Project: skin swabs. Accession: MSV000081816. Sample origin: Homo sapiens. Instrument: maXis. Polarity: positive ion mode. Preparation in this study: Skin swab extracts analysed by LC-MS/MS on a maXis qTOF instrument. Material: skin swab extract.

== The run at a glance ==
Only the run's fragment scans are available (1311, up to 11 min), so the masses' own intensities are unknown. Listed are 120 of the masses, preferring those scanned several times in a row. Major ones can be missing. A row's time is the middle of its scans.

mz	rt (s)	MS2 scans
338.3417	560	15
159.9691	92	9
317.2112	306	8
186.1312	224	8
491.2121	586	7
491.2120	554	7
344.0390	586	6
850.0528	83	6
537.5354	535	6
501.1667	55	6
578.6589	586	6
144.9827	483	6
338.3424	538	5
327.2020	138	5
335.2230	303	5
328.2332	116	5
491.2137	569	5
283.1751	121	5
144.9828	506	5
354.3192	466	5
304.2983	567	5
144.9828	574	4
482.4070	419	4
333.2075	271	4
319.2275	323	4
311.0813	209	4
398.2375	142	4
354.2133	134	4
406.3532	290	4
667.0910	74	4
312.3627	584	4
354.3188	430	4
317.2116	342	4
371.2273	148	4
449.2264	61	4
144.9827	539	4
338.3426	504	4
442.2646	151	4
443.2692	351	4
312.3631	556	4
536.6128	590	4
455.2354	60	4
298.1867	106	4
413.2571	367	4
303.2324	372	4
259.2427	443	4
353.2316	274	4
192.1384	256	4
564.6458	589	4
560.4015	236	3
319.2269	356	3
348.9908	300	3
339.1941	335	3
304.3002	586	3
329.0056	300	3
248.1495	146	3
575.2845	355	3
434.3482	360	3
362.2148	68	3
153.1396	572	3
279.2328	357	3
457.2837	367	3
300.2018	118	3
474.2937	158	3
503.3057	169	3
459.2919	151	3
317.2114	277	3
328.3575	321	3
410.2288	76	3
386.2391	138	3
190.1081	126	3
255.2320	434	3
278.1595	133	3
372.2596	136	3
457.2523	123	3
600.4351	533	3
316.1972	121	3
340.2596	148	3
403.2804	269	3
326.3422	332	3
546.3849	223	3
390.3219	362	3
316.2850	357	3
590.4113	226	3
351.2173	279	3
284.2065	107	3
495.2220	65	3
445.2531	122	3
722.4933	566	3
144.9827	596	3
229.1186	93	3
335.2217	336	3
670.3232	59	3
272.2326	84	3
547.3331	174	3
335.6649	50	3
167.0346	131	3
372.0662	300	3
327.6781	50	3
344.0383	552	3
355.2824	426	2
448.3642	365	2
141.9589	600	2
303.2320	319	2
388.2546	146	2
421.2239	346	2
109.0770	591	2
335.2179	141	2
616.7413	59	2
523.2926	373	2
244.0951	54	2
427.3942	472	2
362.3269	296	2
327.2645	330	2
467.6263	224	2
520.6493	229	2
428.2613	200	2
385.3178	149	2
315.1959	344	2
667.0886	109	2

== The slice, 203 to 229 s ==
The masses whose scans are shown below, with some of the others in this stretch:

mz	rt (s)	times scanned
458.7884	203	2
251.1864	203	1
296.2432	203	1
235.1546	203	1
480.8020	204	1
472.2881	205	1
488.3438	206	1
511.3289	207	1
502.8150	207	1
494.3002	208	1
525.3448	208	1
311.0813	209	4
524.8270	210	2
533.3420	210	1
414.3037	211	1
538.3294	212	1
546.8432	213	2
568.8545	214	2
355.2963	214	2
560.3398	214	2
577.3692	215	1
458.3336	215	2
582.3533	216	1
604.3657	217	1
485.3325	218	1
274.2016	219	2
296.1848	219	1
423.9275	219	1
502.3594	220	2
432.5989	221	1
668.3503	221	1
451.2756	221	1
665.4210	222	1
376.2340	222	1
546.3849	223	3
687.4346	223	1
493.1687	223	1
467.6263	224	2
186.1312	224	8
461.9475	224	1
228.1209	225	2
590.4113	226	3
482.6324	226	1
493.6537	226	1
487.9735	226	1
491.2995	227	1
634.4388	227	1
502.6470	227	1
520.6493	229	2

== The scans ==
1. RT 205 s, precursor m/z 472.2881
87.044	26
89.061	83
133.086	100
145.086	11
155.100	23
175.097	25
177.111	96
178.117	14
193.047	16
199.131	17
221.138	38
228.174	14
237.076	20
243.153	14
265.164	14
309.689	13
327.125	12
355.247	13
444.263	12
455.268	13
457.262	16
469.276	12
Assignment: Fragments with one fitting formula: 89.061 C4H9O2+, 87.044 C4H7O2+.

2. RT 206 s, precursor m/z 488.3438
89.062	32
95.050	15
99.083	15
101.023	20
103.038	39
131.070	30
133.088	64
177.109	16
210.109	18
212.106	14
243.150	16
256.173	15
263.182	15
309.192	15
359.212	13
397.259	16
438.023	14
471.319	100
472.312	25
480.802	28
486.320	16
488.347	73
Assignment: Mass differences fit NH3 to 471.319. Fragments with one fitting formula: 103.038 C4H7O3+.

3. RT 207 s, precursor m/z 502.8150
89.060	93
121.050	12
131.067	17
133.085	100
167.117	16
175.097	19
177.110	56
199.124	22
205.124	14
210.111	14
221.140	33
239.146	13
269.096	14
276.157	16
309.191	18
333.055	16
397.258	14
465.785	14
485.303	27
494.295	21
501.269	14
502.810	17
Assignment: Fragments with one fitting formula: 89.060 C4H9O2+.

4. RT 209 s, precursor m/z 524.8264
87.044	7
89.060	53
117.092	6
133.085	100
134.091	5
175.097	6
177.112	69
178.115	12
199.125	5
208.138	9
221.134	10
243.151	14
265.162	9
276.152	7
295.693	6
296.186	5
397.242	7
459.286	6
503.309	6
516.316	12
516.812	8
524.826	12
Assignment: Fragments with one fitting formula: 89.060 C4H9O2+, 87.044 C4H7O2+.

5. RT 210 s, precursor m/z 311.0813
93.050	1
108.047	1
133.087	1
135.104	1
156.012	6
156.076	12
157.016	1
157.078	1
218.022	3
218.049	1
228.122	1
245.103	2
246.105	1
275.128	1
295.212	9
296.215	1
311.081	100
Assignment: [M+H]+ of C12H14N4O4S; a weak lead is Sulfadimethoxine, COc1cc(NS(=O)(=O)c2ccc(N)cc2)nc(OC)n1 or something close to it. Class: Benzene and substituted derivatives.
Possible structures for C12H14N4O4S [M+H]+ (probability):
43% Sulfadimethoxine, COc1cc(NS(=O)(=O)c2ccc(N)cc2)nc(OC)n1
19% sulphamoprine, COc1cc(OC)nc(NS(=O)(=O)c2ccc(N)cc2)n1
8% Sulfadoxine, COc1ncnc(NS(=O)(=O)c2ccc(N)cc2)c1OC
30% other
Annotated peaks:
311.081 C12H15N4O4S+ (precursor)
245.103 C12H13N4O2+ (H2O2S lost)
218.049 C8H12NO4S+ (C4H3N3 lost)
218.022 C6H8N3O4S+ (C6H7N lost)
156.076 C6H10N3O2+
156.012 C6H6NO2S+
108.047 C3H10NOS+

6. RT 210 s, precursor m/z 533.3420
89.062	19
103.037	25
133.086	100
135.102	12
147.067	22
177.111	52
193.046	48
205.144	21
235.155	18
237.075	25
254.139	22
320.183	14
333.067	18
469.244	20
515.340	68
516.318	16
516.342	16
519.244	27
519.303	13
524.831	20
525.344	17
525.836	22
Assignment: Mass differences fit NH3 to 516.318. Fragments with one fitting formula: 103.037 C4H7O3+. Ranked ion formulas (unconfirmed): C29H50NaO7+ 0.08.

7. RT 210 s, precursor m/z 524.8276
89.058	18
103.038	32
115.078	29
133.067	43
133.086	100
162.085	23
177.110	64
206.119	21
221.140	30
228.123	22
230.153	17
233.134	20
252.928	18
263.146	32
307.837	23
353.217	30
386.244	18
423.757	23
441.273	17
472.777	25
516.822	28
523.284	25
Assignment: Fragments with one fitting formula: 103.038 C4H7O3+, 89.058 C4H9O2+.

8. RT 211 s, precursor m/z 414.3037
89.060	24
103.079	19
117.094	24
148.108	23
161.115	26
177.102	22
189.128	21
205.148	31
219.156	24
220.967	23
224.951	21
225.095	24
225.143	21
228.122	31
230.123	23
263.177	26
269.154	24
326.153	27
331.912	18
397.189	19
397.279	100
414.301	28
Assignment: Mass differences fit NH3 to 397.279. Fragments with one fitting formula: 89.060 C4H9O2+.

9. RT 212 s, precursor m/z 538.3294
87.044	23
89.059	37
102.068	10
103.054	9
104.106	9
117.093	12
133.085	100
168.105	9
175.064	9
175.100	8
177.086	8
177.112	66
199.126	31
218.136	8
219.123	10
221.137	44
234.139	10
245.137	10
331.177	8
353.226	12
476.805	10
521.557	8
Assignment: Fragments with one fitting formula: 104.106 C5H14NO+, 89.059 C4H9O2+, 87.044 C4H7O2+.

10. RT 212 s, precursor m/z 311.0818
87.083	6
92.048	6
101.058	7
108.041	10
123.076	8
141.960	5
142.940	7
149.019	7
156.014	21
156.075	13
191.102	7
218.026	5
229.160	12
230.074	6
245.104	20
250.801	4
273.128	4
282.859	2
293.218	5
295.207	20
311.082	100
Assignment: Composition C12H15N4O4S+; not identified further.

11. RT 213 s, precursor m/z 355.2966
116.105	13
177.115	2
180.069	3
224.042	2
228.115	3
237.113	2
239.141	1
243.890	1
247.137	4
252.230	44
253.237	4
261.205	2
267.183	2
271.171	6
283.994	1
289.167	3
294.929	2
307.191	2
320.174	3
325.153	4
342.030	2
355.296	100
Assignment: Ranked ion formulas (unconfirmed): C20H39N2O3+ 0.16.

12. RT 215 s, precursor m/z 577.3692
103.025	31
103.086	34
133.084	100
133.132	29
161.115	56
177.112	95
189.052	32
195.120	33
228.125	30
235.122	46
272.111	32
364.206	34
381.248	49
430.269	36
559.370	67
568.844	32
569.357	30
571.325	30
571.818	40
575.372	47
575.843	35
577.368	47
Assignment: Fragments with one fitting formula: 133.132 C6H17N2O+, 103.086 C4H11N2O+.

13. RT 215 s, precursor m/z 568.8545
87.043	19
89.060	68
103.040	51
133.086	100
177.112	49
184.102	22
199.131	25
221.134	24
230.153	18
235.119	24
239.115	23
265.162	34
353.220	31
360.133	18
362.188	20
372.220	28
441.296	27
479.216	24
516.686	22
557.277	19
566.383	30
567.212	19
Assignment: Fragments with one fitting formula: 89.060 C4H9O2+, 87.043 C4H7O2+.

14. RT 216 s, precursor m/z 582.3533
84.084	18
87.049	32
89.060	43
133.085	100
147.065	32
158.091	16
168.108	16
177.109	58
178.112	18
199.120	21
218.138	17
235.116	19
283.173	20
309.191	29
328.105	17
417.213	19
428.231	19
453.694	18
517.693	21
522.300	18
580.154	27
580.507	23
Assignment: Fragments with one fitting formula: 89.060 C4H9O2+.

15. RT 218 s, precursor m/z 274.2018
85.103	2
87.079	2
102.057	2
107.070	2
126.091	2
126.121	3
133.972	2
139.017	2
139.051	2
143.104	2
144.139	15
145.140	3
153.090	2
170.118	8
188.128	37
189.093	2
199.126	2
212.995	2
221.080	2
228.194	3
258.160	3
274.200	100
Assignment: Tentative composition C14H28NO4+.
Annotated peaks:
274.200 C14H28NO4+ (precursor)
228.194 C13H26NO2+ (CH2O2 lost)
188.128 C9H18NO3+ (C5H10O lost)
170.118 C9H16NO2+
144.139 C8H18NO+
126.091 C7H12NO+
107.070 C4H11O3+
102.057 C4H8NO2+
87.079 C5H11O+

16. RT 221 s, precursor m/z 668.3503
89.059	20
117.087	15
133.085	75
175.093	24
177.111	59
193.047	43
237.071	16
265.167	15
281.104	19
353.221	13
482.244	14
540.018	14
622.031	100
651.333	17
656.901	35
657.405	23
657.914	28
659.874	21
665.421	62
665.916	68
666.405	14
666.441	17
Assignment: Tentative composition C30H54NO15+. This scan alone may not settle the call.

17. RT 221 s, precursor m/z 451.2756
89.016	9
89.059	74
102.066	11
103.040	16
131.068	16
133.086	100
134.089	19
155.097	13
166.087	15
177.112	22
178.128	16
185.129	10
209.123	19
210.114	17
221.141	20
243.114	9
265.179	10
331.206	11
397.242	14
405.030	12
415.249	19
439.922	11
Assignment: Mass differences fit 3 H2O to 397.242. Fragments with one fitting formula: 89.059 C4H9O2+.

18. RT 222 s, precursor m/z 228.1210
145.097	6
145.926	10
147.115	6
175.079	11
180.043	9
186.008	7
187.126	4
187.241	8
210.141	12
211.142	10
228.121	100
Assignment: Composition C9H19NNaO4+; not identified further. This ion alone may not settle the call.

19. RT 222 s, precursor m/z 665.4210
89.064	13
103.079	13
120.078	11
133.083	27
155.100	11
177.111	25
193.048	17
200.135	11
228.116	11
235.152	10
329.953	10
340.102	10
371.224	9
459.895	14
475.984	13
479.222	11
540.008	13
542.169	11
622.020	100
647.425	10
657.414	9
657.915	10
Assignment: Tentative composition C32H61N2O12+. This ion alone may not settle the call. Some main peaks are unassigned, so the spectrum may be mixed.

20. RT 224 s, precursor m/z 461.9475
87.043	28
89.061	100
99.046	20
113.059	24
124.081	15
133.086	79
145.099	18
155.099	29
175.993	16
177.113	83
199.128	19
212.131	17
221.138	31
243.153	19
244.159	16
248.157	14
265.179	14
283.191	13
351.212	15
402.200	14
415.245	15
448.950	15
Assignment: Fragments with one fitting formula: 99.046 C5H7O2+, 89.061 C4H9O2+, 87.043 C4H7O2+.

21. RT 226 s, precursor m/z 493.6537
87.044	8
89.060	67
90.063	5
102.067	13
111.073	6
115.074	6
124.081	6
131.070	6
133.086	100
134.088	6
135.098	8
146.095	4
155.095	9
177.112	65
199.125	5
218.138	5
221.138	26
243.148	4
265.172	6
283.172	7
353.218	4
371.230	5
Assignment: Fragments with one fitting formula: 89.060 C4H9O2+, 87.044 C4H7O2+.

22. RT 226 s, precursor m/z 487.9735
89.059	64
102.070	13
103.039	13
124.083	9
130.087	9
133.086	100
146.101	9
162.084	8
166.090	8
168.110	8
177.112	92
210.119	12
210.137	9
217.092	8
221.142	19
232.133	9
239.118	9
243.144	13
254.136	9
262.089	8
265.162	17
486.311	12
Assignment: Fragments with one fitting formula: 89.059 C4H9O2+. Ranked ion formulas (unconfirmed): C15H20BrKN3O4S2+ 0.32.

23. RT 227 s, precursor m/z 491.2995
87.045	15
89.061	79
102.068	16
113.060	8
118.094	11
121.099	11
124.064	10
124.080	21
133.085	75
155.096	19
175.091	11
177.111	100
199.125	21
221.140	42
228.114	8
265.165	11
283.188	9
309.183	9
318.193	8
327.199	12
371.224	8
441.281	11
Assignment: Fragments with one fitting formula: 89.061 C4H9O2+, 87.045 C4H7O2+.

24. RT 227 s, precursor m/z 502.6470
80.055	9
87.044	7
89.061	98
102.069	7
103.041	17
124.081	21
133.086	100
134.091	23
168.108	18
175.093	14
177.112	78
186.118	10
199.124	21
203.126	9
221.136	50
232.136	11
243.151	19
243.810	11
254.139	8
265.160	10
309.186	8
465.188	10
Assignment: Fragments with one fitting formula: 89.061 C4H9O2+, 87.044 C4H7O2+.

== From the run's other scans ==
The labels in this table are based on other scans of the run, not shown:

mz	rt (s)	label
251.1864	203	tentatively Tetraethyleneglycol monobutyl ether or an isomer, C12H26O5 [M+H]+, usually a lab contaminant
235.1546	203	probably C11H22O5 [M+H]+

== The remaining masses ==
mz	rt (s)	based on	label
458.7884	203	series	probably an ethoxylated polymer, in a series 44.026 Da apart in neutral mass
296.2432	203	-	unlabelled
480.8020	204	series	probably an ethoxylated polymer, in a series 44.026 Da apart in neutral mass
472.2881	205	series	probably an ethoxylated polymer, in a series 44.026 Da apart in neutral mass
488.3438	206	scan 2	unlabelled
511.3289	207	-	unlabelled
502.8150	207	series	probably an ethoxylated polymer, in a series 44.026 Da apart in neutral mass
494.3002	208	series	probably an ethoxylated polymer, in a series 44.026 Da apart in neutral mass
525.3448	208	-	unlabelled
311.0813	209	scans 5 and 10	tentatively Sulfadimethoxine or an isomer, C12H14N4O4S [M+H]+, often an added standard
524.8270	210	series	probably an ethoxylated polymer, in a series 44.026 Da apart in neutral mass
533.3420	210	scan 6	unlabelled
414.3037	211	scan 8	unlabelled
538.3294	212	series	probably an ethoxylated polymer, in a series 44.026 Da apart in neutral mass
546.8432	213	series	probably an ethoxylated polymer, in a series 44.026 Da apart in neutral mass
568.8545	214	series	probably an ethoxylated polymer, in a series 44.026 Da apart in neutral mass
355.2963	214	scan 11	unlabelled
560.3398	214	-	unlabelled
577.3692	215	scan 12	unlabelled
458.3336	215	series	probably an ethoxylated polymer, in a series 44.026 Da apart in neutral mass
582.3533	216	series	probably an ethoxylated polymer, in a series 44.026 Da apart in neutral mass
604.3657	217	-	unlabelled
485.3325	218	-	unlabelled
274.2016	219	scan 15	tentatively C14H28NO4+
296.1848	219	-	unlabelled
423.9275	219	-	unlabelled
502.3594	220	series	probably an ethoxylated polymer, in a series 44.026 Da apart in neutral mass
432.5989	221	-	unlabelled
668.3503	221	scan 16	tentatively C30H54NO15+
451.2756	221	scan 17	unlabelled
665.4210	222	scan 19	tentatively C32H61N2O12+ (the spectrum may be mixed)
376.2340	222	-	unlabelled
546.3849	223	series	probably an ethoxylated polymer, in a series 44.026 Da apart in neutral mass
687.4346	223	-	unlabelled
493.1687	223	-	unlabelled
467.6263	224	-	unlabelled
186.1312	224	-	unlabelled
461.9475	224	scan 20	unlabelled
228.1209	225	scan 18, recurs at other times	probably C9H19NNaO4+ (perhaps background, or a peak's tail)
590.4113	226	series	probably an ethoxylated polymer, in a series 44.026 Da apart in neutral mass
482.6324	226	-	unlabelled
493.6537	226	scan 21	unlabelled
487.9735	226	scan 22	unlabelled
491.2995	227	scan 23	unlabelled
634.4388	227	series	probably an ethoxylated polymer, in a series 44.026 Da apart in neutral mass
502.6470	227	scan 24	unlabelled
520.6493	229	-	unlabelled